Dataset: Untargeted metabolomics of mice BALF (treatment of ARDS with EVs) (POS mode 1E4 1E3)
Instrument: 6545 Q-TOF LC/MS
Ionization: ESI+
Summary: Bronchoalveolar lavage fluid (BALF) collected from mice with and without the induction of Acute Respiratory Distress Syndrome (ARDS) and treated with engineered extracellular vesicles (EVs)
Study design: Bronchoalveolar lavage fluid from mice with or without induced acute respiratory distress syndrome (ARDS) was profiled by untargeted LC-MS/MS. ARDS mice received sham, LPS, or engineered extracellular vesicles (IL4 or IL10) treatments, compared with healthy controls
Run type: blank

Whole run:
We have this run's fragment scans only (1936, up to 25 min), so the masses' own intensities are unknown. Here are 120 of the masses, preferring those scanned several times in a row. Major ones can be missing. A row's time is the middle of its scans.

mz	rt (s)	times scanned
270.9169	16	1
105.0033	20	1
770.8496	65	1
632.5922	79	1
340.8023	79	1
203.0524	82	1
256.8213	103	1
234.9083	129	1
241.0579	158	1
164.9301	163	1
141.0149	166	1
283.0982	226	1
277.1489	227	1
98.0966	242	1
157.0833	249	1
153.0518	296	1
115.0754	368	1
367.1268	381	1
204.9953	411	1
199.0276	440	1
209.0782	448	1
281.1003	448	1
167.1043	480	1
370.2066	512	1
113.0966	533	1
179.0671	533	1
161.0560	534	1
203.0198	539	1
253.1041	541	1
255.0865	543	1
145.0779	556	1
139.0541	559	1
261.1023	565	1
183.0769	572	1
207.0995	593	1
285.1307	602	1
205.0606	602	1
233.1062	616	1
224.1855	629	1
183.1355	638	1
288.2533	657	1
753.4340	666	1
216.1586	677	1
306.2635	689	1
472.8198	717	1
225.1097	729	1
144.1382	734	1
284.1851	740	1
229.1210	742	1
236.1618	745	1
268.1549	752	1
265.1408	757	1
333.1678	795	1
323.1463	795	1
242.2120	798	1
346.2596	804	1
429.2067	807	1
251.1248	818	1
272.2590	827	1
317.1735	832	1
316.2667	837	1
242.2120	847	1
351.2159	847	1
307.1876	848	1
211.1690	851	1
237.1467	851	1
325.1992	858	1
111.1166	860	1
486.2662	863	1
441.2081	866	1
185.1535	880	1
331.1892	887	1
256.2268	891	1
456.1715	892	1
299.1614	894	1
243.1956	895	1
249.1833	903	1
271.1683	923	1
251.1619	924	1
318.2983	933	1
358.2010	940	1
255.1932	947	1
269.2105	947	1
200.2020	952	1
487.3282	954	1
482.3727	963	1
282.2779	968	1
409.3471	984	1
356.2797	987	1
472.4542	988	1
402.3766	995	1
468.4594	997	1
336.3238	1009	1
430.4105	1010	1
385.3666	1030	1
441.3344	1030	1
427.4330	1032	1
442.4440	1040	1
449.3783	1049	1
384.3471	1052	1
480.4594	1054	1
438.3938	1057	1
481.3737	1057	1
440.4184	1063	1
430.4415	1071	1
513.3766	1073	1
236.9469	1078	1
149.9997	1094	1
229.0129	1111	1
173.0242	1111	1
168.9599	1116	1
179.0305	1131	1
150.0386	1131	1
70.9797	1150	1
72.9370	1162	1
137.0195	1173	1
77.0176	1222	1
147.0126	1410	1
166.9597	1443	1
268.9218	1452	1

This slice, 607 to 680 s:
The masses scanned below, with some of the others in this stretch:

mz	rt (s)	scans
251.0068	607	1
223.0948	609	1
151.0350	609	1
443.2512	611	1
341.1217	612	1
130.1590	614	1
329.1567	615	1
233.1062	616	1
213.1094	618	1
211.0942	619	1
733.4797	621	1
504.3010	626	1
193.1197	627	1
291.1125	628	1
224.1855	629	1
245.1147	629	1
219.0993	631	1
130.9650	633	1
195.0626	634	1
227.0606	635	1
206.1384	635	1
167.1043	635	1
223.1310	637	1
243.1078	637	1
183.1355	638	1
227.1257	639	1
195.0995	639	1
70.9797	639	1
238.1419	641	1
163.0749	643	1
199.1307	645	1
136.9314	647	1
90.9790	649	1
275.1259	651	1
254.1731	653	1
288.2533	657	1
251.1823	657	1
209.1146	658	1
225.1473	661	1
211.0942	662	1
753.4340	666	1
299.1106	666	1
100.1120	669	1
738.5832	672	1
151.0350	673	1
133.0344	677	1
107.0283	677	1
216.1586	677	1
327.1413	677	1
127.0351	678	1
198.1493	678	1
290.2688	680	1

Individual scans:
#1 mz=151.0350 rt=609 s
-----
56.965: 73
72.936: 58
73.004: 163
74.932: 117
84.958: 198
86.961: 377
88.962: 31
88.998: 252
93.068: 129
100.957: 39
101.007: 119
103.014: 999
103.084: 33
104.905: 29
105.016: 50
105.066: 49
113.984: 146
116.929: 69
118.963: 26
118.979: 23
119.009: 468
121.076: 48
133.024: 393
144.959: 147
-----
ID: Losses from the precursor: H2O to 133.024, CH4O to 119.009.

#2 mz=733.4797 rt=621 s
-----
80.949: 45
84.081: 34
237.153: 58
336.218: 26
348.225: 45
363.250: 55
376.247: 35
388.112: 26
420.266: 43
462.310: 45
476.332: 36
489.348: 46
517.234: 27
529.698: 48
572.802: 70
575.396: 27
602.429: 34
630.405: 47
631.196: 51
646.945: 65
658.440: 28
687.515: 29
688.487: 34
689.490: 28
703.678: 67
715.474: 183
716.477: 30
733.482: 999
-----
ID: Losses from the precursor: CO2 to 689.490.

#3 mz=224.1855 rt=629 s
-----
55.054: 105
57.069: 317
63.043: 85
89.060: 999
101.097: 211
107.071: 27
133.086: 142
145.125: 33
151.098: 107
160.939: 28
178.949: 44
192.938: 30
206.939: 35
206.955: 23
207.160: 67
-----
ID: Best structure, with high confidence: Triethylene glycol monobutyl ether, CCCCOCCOCCOCCO (C10H22O4, [M+NH4]+). (p = 0.96). Class: Organooxygen compounds.
Peak formulas, by exact mass: m/z 207.160 C10H23O4+ loss of NH3; m/z 151.098 C6H15O4+ (piece *OCCOCCOCCO); m/z 101.097 C6H13O+ (piece *CCOCCCC); m/z 89.060 C4H9O2+ (piece *CCOCCO); m/z 63.043 C2H7O2+; m/z 57.069 C4H9+ (piece *CCCC); m/z 55.054 C4H7+
Possible structures for C10H22O4 [M+NH4]+ (probability): Triethylene glycol monobutyl ether, CCCCOCCOCCOCCO, p=0.96; none of these, p=0.04

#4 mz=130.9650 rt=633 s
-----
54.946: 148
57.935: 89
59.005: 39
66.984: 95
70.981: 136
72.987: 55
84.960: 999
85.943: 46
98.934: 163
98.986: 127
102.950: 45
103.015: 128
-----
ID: Reads as inorganic or metal-containing ion. (p = 0.80)

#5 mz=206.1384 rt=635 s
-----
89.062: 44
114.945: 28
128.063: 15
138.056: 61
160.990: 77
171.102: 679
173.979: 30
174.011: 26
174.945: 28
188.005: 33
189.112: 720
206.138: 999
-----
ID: Composition C9H20NO4+; not identified further. (p = 0.92).
Peak formulas, by exact mass: m/z 206.138 precursor; m/z 189.112 C9H17O4+ loss of NH3; m/z 171.102 C9H15O3+ loss of H2O + NH3

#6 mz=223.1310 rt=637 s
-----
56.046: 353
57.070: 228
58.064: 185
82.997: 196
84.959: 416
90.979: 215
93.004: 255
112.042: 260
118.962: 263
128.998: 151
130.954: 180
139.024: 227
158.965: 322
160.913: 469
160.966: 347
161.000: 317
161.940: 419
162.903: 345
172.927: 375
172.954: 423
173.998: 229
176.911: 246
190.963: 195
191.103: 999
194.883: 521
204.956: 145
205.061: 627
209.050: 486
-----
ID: Losses from the precursor: CH4O to 191.103.

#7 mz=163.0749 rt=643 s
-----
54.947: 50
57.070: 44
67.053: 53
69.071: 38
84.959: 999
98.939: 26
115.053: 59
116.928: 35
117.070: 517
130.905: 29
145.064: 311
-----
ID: C10H11O2+; most likely C10H10O2 as [M+H]+. No structure assigned. Much of the strong signal is not assigned to this ion.

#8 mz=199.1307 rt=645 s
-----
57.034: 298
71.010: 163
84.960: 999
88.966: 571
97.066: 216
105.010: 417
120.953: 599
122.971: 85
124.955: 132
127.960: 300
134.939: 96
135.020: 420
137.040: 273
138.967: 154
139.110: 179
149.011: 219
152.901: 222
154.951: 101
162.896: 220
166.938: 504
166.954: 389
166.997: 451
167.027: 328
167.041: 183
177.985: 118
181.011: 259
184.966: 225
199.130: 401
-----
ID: Losses from the precursor: C2H4O2 to 139.110.

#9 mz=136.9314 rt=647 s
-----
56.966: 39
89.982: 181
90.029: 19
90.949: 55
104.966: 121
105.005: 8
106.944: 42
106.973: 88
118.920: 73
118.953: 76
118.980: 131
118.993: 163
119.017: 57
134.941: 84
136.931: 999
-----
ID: Losses from the precursor: H2O to 118.920, HPO3 to 56.966.

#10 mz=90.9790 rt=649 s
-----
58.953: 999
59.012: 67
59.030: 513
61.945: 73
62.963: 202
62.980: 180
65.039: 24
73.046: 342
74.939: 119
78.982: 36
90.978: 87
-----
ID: Reads as salt cluster ion. (p = 0.80)

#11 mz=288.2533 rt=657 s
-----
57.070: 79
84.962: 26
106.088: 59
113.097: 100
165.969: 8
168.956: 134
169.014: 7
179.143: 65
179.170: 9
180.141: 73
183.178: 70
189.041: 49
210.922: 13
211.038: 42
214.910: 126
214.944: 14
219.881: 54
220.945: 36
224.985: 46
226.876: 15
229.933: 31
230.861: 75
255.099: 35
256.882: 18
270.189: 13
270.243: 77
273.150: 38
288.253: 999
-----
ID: Best ion formula, uncertain: C16H34NO3+.

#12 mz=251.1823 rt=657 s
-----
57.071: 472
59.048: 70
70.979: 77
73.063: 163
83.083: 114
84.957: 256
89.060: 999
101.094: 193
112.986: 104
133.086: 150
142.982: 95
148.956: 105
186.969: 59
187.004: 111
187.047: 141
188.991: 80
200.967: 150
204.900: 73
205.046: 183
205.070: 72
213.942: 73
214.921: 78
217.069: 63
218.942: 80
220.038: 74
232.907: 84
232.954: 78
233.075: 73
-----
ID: No annotation.

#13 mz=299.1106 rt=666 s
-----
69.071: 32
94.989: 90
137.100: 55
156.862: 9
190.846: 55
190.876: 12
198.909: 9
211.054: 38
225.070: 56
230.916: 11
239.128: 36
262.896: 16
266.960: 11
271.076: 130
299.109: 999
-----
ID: Tentatively Triethyl citrate, CCOC(=O)CC(O)(CC(=O)OCC)C(=O)OCC or a related isomer (C12H20O7, [M+Na]+). (p = 0.60).
Peak formulas, by exact mass: m/z 299.109 precursor; m/z 271.076 C10H16NaO7+ loss of C2H4; m/z 69.071 C5H9+
Possible structures for C12H20O7 [M+Na]+ (probability): Triethyl citrate, CCOC(=O)CC(O)(CC(=O)OCC)C(=O)OCC, p=0.47; none of these, p=0.53

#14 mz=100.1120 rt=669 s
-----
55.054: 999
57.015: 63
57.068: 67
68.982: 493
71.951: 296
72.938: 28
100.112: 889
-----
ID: Composition C6H14N+; not identified further. (p = 1.00). Class: Organonitrogen compounds.
Peak formulas, by exact mass: m/z 100.112 precursor; m/z 57.068 C4H9+ loss of C2H5N; m/z 55.054 C4H7+ loss of C2H7N

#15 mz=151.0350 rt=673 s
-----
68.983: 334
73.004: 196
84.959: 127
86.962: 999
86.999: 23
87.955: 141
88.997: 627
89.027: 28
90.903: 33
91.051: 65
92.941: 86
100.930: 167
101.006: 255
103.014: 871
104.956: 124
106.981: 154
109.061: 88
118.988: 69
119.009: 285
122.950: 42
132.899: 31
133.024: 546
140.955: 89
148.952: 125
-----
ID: Losses from the precursor: H2O to 133.024, CH4O to 119.009.

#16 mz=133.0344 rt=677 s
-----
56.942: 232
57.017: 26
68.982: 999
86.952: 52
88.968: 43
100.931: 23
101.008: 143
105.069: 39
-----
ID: Probably not a sample metabolite as such: magnesium adduct ion, MgC3H9O4+. (p = 0.74)

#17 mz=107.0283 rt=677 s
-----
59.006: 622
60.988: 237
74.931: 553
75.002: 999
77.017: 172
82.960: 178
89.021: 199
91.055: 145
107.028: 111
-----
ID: Losses from the precursor: CH2O to 77.017, CH4O to 75.002.

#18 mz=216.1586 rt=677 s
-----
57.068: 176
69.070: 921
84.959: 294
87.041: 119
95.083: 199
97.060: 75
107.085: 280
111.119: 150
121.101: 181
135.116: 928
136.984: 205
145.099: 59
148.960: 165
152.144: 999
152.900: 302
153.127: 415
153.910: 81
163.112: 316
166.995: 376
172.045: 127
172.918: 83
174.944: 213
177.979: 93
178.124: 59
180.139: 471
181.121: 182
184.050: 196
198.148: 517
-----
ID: Best ion formula, uncertain: C11H22NO3+. (p = 0.86).
Peak formulas, by exact mass: m/z 198.148 C11H20NO2+ loss of H2O; m/z 181.121 C11H17O2+ loss of H2O + NH3; m/z 180.139 C11H18NO+ loss of 2 H2O; m/z 163.112 C11H15O+ loss of 2 H2O + NH3; m/z 153.127 C10H17O+ loss of CH5NO2; m/z 152.144 C10H18N+ loss of CH2O2 + H2O; m/z 135.116 C10H15+; m/z 121.101 C9H13+; m/z 107.085 C8H11+; m/z 69.070 C5H9+

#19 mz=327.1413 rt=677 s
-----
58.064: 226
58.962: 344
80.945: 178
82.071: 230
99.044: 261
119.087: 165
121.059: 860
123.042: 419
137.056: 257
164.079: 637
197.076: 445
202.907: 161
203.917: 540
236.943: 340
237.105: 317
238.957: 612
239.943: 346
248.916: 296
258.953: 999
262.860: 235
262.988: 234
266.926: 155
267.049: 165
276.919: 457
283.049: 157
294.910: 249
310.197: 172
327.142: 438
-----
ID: Best ion formula, uncertain: C14H24NaO7+. This spectrum alone may not be enough to confirm it. Much of the strong signal is not assigned to this ion.

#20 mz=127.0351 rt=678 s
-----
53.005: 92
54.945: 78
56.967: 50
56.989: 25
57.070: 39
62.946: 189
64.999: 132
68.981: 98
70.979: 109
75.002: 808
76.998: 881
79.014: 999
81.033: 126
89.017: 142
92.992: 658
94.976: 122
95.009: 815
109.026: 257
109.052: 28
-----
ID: Probably not a sample metabolite as such: magnesium adduct ion, MgC3H7N2O2+. (p = 0.71)

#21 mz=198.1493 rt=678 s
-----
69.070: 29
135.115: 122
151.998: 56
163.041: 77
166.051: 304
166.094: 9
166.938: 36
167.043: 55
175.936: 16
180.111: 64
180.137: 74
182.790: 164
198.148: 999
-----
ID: Composition C11H20NO2+; not identified further. This scan alone may not settle the call.

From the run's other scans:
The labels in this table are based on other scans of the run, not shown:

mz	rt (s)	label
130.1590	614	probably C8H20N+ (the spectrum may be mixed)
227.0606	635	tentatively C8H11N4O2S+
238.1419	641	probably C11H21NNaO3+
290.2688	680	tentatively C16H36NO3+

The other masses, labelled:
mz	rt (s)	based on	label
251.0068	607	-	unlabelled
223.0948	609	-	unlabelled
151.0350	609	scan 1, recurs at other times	unlabelled (perhaps background, or a peak's tail)
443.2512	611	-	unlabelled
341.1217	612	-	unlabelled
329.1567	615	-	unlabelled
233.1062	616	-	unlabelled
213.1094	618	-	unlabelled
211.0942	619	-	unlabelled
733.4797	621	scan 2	unlabelled
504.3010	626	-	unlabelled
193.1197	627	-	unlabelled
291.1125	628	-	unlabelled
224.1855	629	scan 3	Triethylene glycol monobutyl ether, C10H22O4 [M+NH4]+, usually a lab contaminant
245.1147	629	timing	probably [M+K]+ of the molecule that gives 224.1855 (Triethylene glycol monobutyl ether), usually a lab contaminant
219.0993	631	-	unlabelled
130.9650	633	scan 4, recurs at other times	probably an inorganic or metal-containing ion (perhaps background, or a peak's tail)
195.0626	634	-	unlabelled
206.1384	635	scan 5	C9H20NO4+
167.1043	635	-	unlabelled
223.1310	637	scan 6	unlabelled
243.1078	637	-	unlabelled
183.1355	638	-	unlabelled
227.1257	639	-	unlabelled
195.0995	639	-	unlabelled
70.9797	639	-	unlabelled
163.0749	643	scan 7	probably C10H10O2 [M+H]+ (the spectrum may be mixed)
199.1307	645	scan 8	unlabelled
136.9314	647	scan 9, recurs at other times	unlabelled (perhaps background, or a peak's tail)
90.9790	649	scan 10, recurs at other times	probably a salt cluster ion (perhaps background, or a peak's tail)
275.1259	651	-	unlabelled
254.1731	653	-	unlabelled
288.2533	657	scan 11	tentatively C16H34NO3+
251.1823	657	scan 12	unlabelled
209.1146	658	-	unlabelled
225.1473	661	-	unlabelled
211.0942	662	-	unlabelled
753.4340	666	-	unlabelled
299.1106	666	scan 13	tentatively Triethyl citrate or an isomer, C12H20O7 [M+Na]+, usually a lab contaminant
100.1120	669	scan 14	C6H14N+
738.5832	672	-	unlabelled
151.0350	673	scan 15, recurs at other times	unlabelled (perhaps background, or a peak's tail)
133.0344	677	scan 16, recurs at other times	probably a magnesium adduct ion (perhaps background, or a peak's tail)
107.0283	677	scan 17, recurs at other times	unlabelled (perhaps background, or a peak's tail)
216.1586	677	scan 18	tentatively C11H22NO3+
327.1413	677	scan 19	tentatively C14H24NaO7+ (the spectrum may be mixed)
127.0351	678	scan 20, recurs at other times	probably a magnesium adduct ion (perhaps background, or a peak's tail)
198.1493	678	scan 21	probably C11H20NO2+

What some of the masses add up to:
- At 629 s, 2 masses probably come from one molecule, Triethylene glycol monobutyl ether (C10H22O4), usually a lab contaminant: 224.1855 [M+NH4]+ and 245.1147 [M+K]+.